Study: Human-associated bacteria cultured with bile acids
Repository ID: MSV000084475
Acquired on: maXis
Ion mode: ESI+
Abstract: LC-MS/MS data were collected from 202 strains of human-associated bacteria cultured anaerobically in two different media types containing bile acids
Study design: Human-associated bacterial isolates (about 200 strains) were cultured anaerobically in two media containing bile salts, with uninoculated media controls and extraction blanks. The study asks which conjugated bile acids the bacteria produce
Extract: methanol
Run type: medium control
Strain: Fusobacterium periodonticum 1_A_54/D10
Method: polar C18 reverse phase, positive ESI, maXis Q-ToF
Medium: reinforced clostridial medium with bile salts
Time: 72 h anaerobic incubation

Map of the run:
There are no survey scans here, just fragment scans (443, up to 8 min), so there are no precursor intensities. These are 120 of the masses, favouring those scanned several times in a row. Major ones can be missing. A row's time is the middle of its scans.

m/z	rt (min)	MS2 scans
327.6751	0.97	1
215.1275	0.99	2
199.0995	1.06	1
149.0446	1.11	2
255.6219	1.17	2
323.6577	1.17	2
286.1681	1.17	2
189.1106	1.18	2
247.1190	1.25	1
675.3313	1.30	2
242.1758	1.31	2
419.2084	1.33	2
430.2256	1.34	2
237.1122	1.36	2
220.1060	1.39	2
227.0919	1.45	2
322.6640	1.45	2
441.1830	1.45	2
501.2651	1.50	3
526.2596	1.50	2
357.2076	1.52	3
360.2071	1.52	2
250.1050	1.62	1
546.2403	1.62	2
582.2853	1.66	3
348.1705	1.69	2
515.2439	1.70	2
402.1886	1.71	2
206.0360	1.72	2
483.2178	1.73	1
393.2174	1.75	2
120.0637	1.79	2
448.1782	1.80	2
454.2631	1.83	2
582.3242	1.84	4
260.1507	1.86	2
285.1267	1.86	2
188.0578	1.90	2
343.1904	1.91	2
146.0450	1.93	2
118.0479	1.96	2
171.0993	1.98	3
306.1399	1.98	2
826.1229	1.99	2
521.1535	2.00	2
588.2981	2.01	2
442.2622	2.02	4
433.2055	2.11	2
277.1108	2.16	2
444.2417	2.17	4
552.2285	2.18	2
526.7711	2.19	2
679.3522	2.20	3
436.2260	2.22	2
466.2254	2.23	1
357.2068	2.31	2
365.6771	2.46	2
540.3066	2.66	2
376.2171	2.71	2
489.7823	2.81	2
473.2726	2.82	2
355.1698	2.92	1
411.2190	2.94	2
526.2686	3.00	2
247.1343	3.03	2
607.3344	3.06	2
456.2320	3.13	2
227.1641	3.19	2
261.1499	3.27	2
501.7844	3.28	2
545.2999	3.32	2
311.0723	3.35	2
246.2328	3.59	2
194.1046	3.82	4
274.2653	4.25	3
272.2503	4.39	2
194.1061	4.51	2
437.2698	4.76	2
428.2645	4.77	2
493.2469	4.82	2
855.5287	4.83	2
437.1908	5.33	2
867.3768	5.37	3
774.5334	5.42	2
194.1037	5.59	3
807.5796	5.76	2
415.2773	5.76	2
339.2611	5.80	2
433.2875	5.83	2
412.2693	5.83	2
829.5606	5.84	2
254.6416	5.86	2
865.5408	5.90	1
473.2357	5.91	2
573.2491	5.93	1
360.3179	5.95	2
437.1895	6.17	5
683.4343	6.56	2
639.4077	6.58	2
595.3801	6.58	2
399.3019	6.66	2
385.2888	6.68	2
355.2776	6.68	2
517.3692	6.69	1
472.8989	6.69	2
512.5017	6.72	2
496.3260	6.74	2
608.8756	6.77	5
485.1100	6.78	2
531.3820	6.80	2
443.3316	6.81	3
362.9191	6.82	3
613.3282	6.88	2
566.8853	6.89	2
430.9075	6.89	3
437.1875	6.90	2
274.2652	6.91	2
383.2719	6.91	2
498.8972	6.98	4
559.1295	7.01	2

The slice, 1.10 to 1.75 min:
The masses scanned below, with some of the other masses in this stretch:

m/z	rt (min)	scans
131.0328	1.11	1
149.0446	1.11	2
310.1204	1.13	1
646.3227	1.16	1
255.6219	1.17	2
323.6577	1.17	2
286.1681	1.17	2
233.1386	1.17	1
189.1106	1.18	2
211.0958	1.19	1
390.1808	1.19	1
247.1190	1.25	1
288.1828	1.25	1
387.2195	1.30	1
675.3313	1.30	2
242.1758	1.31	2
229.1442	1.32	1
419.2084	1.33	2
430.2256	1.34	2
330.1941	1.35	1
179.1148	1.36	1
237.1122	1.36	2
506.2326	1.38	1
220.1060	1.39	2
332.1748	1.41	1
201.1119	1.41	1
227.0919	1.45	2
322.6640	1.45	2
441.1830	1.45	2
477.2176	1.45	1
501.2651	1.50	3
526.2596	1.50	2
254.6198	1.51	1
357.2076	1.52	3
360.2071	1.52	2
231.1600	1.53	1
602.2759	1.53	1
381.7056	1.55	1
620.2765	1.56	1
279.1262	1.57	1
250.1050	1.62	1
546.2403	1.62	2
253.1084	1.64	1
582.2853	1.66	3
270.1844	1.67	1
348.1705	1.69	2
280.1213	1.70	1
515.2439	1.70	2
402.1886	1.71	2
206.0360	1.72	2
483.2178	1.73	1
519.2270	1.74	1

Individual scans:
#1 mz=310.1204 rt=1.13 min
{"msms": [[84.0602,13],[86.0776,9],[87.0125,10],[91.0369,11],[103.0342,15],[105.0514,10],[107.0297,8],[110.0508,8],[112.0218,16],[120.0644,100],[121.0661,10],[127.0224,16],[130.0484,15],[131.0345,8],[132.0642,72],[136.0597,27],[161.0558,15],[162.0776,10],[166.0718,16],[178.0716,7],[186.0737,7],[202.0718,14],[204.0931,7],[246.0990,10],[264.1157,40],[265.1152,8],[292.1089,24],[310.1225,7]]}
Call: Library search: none. No confident formula. Mass differences fit H2O to 292.1089, CH2O2 to 264.1157.

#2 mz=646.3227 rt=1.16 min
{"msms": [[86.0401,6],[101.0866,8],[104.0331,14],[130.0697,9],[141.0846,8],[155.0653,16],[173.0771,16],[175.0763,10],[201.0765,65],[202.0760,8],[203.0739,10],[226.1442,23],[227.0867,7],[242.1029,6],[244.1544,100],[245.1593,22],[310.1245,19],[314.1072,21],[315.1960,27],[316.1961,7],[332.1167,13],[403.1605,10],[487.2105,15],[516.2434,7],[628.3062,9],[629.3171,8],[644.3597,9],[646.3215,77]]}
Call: [M+H]+ of C27H47N7O9S; a weak lead is CSCCC(NC(=O)C(C)NC(=O)C(N)CCC(=O)O)C(=O)NC(C)C(=O)N1CCCC1C(=O)NC(CCCCN)C(=O)O or something close to it. (p = 0.64). Likely class: Polypeptides. A better scan would help confirm this.
Assigned peaks:
  646.3215: C27H48N7O9S+ (precursor)
  487.2105: C22H35N2O8S+
  403.1605: C11H27N6O8S+
  202.0760: C6H12N5OS+

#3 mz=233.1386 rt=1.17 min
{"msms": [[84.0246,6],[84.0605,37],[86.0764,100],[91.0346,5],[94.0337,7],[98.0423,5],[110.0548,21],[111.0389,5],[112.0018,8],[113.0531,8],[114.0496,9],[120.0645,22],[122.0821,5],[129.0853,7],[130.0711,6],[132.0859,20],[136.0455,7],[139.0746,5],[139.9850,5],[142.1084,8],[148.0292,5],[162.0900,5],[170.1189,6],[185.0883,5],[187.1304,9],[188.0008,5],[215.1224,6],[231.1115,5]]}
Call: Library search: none. No confident formula.

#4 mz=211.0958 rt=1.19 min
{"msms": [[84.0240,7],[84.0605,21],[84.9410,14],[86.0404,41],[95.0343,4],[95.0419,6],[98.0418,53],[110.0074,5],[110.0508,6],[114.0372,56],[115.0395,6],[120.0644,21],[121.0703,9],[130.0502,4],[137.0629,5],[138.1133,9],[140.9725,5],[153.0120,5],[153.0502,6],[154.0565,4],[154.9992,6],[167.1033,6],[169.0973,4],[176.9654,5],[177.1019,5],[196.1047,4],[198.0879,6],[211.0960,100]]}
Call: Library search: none. No confident formula. By mass alone: 95.0343 C3H3N4+.

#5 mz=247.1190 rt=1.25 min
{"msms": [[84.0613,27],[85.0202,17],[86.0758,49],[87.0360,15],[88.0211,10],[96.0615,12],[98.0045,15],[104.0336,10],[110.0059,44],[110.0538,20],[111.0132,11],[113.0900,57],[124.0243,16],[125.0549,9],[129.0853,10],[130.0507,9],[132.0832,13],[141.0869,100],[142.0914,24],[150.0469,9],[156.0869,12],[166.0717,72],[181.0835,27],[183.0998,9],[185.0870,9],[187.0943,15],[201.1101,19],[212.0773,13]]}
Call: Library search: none. No confident formula.

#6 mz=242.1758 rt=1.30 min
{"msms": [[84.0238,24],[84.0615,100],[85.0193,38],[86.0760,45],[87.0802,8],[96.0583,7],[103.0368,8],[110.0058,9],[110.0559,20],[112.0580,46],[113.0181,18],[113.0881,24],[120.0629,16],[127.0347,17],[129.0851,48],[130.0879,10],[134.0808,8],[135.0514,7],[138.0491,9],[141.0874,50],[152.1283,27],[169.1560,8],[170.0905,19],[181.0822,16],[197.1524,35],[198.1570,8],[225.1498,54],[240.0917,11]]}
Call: Ion formula probably C13H24NO3+. Some main peaks are unassigned, so the spectrum may be mixed.

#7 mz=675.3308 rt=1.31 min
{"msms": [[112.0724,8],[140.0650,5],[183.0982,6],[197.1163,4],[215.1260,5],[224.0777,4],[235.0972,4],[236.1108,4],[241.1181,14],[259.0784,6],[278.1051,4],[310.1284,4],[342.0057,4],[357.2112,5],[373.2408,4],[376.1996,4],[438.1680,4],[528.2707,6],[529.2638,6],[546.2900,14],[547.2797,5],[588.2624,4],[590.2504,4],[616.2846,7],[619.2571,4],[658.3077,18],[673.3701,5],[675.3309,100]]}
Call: C27H47N8O12+; most likely C27H46N8O12 as [M+H]+. No structure assigned. A better scan would help confirm this. (p = 0.81).
Assigned peaks:
  675.3309: C27H47N8O12+ (precursor)
  658.3077: C27H44N7O12+
  616.2846: C26H42N5O12+
  588.2624: C23H38N7O11+
  241.1181: C11H17N2O4+
  215.1260: C7H15N6O2+
  197.1163: C11H17O3+
Chance of each structure for C27H46N8O12 [M+H]+:
  CC(C)CC(NC(=O)C(CCC(=O)O)NC(=O)C(N)CCCN=C(N)N)C(=O)NC(CCC(=O)O)C(=O)NC(CCC(=O)O)C(=O)O, p=0.13
  CCC(C)C(NC(=O)C(CCC(=O)O)NC(=O)C(N)CCCNC(=N)N)C(=O)NC(CCC(=O)O)C(=O)NC(CCC(=O)O)C(=O)O (in silico), p=0.04
  none of these, p=0.83

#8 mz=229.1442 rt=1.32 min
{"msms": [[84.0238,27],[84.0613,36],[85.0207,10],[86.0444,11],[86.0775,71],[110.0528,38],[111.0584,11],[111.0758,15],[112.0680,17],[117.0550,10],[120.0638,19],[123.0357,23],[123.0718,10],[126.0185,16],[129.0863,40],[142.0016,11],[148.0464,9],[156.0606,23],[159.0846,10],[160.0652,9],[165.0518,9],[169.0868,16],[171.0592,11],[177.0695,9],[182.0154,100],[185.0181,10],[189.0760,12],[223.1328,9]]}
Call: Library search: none. No confident formula. By mass alone: 169.0868 C9H13O3+, 117.0550 C5H9O3+.

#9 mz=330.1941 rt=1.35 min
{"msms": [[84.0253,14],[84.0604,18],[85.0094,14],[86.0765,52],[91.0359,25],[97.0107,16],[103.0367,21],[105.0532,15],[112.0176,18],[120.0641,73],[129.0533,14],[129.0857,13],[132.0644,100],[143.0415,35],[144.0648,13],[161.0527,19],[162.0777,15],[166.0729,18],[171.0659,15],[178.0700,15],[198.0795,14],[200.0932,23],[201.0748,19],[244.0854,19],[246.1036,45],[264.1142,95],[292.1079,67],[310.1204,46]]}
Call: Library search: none. No confident formula.

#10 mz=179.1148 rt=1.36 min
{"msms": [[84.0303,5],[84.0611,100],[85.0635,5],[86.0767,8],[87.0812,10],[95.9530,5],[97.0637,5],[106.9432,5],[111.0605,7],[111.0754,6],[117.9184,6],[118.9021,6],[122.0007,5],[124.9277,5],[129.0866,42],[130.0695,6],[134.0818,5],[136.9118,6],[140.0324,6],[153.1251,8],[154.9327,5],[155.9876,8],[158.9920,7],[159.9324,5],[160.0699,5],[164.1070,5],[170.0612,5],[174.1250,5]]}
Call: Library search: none. No confident formula. By mass alone: 134.0818 C5H12NO3+, 87.0812 C5H11O+.

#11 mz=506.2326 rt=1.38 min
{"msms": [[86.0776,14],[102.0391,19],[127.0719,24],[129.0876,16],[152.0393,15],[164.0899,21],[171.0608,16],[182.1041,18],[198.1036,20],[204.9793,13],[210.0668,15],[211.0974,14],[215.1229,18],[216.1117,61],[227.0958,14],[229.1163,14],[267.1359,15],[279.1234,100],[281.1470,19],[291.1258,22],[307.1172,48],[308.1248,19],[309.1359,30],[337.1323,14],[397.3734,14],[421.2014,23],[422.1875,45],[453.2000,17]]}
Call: Ion formula probably C21H36N3O11+. A better scan would help confirm this. (p = 0.79).
Assigned peaks:
  422.1875: C17H30N2O10+•
  309.1359: C19H19NO3+•
  308.1248: C16H20O6+•
  279.1234: C15H19O5+
  267.1359: C16H17N3O+•
  211.0974: C11H15O4+
  210.0668: C12H8N3O+
  182.1041: C9H14N2O2+•
  171.0608: C3H11N2O6+

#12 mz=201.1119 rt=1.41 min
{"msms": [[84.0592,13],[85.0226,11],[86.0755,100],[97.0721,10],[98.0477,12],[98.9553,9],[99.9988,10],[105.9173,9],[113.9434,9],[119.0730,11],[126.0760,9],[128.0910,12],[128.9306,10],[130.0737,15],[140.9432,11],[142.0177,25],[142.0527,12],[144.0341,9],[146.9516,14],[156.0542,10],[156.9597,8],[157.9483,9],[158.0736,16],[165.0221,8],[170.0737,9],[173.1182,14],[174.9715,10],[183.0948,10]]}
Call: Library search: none. No confident formula. Mass differences fit C2H7N to 156.0542. By mass alone: 173.1182 C9H17O3+.

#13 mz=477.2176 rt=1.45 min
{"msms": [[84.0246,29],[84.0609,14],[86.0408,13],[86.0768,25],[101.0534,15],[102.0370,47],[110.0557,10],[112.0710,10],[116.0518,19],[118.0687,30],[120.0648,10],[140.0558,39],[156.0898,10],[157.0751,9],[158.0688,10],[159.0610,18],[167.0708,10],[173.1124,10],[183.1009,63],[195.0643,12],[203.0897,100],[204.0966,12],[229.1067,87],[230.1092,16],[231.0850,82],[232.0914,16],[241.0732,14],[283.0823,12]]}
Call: C19H33N4O10+; most likely C19H32N4O10 as [M+H]+. No structure assigned. A better scan would help confirm this. (p = 0.78).
Assigned peaks:
  283.0823: C13H15O7+
  229.1067: C11H17O5+
  195.0643: C10H11O4+
  183.1009: C10H15O3+
  167.0708: C9H11O3+
  157.0751: C10H9N2+
  140.0558: C3H10NO5+
  120.0648: C4H10NO3+

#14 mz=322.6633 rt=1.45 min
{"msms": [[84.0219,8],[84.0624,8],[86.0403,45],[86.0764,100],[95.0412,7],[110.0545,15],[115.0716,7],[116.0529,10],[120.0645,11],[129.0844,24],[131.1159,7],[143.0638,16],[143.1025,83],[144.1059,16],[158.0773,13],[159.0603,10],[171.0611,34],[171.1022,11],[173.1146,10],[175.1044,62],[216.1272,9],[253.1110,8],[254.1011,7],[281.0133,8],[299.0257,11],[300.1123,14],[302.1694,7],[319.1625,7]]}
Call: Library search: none. No confident formula. By mass alone: 120.0645 C4H10NO3+.

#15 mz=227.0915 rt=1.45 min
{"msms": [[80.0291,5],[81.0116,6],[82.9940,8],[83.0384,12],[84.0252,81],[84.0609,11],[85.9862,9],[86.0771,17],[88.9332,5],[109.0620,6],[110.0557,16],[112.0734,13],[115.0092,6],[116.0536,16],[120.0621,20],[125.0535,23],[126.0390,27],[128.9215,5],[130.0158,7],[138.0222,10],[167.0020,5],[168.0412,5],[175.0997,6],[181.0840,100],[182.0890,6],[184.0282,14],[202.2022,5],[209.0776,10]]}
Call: Ion formula probably C11H15O5+. The call may need more than this one scan. Some main peaks are unassigned, so the spectrum may be mixed.

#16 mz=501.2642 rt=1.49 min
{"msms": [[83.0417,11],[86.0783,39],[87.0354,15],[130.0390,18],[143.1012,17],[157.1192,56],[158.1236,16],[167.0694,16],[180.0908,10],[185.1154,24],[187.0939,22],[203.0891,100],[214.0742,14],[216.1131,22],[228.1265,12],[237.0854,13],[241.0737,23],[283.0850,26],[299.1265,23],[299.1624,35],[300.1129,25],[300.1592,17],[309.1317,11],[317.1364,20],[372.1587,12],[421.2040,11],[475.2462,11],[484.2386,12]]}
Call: Ion formula probably C21H37N6O8+. A better scan would help confirm this. (p = 0.66).
Assigned peaks:
  484.2386: C21H34N5O8+
  421.2040: C15H29N6O8+
  300.1592: C18H22NO3+
  241.0737: C14H11NO3+•
  228.1265: C14H16N2O+•
  216.1131: C12H14N3O+
  214.0742: C12H10N2O2+•
  185.1154: C6H13N6O+
  167.0694: C9H11O3+
  130.0390: C7H4N3+
Chance of each structure for C21H36N6O8 [M+H]+:
  CC(C)CC(NC(=O)C(C)N)C(=O)NC(CC(N)=O)C(=O)NC(CO)C(=O)N1CCCC1C(=O)O, p=0.10
  CCC(C)C(N)C(=O)NC(C)C(=O)NCC(=O)NCC(=O)N1CCCC1C(=O)NC(CO)C(=O)O, p=0.06
  none of these, p=0.84

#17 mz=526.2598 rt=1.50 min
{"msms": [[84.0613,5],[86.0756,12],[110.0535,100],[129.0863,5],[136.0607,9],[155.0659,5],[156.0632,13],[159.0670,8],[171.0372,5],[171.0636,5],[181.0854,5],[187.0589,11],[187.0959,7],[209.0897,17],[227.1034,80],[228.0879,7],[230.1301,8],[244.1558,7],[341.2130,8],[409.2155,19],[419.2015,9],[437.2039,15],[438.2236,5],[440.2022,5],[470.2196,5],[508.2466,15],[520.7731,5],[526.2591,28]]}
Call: Ion C26H33FN7O4+; neutral C26H32FN7O4, RDBE 14; structure open.
Assigned peaks:
  526.2591: C26H33FN7O4+ (precursor)
  508.2466: C26H31FN7O3+
  470.2196: C24H29FN5O4+
  440.2022: C21H26N7O4+
  437.2039: C23H27N5O4+•
  209.0897: C8H11N5O2+•
  136.0607: C4H10NO4+
  110.0535: C7H7F+•

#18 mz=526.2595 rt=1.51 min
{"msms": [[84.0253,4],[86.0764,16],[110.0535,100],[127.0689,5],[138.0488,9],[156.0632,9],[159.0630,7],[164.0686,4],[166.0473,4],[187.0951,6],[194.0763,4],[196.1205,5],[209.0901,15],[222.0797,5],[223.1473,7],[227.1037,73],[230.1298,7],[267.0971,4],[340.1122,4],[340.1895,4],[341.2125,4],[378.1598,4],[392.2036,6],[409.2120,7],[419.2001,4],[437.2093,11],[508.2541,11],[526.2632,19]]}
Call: Ion formula probably C22H36N7O8+. A better scan would help confirm this. Some main peaks are unassigned, so the spectrum may be mixed.

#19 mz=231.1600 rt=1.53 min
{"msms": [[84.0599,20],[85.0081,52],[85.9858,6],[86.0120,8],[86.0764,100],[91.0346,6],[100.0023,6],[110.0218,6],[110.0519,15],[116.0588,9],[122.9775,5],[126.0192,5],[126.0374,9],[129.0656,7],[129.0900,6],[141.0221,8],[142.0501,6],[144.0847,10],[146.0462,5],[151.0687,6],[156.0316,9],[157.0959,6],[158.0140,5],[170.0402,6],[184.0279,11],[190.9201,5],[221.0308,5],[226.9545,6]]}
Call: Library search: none. No confident formula.

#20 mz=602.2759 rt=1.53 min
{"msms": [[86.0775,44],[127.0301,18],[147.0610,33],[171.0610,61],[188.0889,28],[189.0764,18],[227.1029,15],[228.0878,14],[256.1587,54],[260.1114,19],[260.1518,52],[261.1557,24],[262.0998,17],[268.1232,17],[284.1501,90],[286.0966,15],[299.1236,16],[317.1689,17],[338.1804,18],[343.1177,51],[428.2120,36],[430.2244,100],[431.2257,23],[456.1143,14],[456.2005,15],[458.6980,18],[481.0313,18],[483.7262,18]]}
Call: C24H40N7O11+; most likely C24H39N7O11 as [M+H]+. No structure assigned. A better scan would help confirm this. (p = 0.81).
Assigned peaks:
  456.2005: C21H26N7O5+
  456.1143: C17H20N4O11+•
  430.2244: C13H32N7O9+
  286.0966: C18H12N3O+
  171.0610: C3H11N2O6+

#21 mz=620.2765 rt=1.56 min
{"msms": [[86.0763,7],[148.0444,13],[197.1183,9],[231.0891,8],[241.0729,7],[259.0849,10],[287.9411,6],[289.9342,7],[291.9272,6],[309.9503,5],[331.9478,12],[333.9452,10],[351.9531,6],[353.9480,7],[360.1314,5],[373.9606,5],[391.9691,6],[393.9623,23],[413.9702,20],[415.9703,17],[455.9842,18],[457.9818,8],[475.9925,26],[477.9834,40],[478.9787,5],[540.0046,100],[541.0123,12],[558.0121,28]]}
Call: Ion formula C25H42N5O13+; adduct and structure open. A better scan would help confirm this. Some main peaks are unassigned, so the spectrum may be mixed.

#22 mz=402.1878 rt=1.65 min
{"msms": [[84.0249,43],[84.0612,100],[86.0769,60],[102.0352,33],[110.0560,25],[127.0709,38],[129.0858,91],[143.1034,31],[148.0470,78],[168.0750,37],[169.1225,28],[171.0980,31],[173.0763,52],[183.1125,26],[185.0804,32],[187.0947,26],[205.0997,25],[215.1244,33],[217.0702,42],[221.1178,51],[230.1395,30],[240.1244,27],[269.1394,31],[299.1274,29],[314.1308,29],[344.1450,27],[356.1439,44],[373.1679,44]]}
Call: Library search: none. No confident formula. By mass alone: 169.1225 C10H17O2+.

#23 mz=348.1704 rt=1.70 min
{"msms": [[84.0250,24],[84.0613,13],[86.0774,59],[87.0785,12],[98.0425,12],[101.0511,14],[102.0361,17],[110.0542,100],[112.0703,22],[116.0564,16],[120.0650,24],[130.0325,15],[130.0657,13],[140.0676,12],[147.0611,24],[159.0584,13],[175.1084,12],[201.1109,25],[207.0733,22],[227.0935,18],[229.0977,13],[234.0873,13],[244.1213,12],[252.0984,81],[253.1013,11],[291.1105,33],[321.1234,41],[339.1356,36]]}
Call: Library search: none. No confident formula. By mass alone: 130.0657 C9H8N+, 120.0650 C4H10NO3+.

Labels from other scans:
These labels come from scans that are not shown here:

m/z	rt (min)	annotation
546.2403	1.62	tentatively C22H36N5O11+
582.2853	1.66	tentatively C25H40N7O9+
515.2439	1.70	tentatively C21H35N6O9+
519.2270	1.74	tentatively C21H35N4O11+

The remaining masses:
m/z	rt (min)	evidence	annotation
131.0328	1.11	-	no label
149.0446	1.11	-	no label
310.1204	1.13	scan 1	no label
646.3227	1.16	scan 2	tentatively CSCCC(NC(=O)C(C)NC(=O)C(N)CCC(=O)O)C(=O)NC(C)C(=O)N1CCCC1C(=O)NC(CCCCN)C(=O)O or an isomer, C27H47N7O9S [M+H]+
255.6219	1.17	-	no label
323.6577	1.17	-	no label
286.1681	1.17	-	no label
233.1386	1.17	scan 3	no label
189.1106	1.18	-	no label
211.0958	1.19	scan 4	no label
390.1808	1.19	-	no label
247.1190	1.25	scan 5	no label
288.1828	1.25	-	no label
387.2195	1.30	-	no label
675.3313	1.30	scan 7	probably C27H46N8O12 [M+H]+
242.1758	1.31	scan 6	tentatively C13H24NO3+ (the spectrum may be mixed)
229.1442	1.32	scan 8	no label
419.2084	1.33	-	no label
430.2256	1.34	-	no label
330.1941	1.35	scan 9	no label
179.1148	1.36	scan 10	no label
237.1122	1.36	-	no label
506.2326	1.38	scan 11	tentatively C21H36N3O11+
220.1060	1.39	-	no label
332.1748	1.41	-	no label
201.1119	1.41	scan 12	no label
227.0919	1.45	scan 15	tentatively C11H15O5+ (the spectrum may be mixed)
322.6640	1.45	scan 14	no label
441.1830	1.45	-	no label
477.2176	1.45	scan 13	probably C19H32N4O10 [M+H]+
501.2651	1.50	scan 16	tentatively C21H37N6O8+
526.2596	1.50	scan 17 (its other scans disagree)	C26H33FN7O4+
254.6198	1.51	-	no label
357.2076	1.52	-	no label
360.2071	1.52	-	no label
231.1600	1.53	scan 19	no label
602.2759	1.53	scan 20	probably C24H39N7O11 [M+H]+
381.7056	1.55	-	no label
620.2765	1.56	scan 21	probably C25H42N5O13+ (the spectrum may be mixed)
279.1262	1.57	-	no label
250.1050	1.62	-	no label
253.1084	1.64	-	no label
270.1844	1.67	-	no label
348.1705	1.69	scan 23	no label
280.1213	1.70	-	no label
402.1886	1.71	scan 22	no label
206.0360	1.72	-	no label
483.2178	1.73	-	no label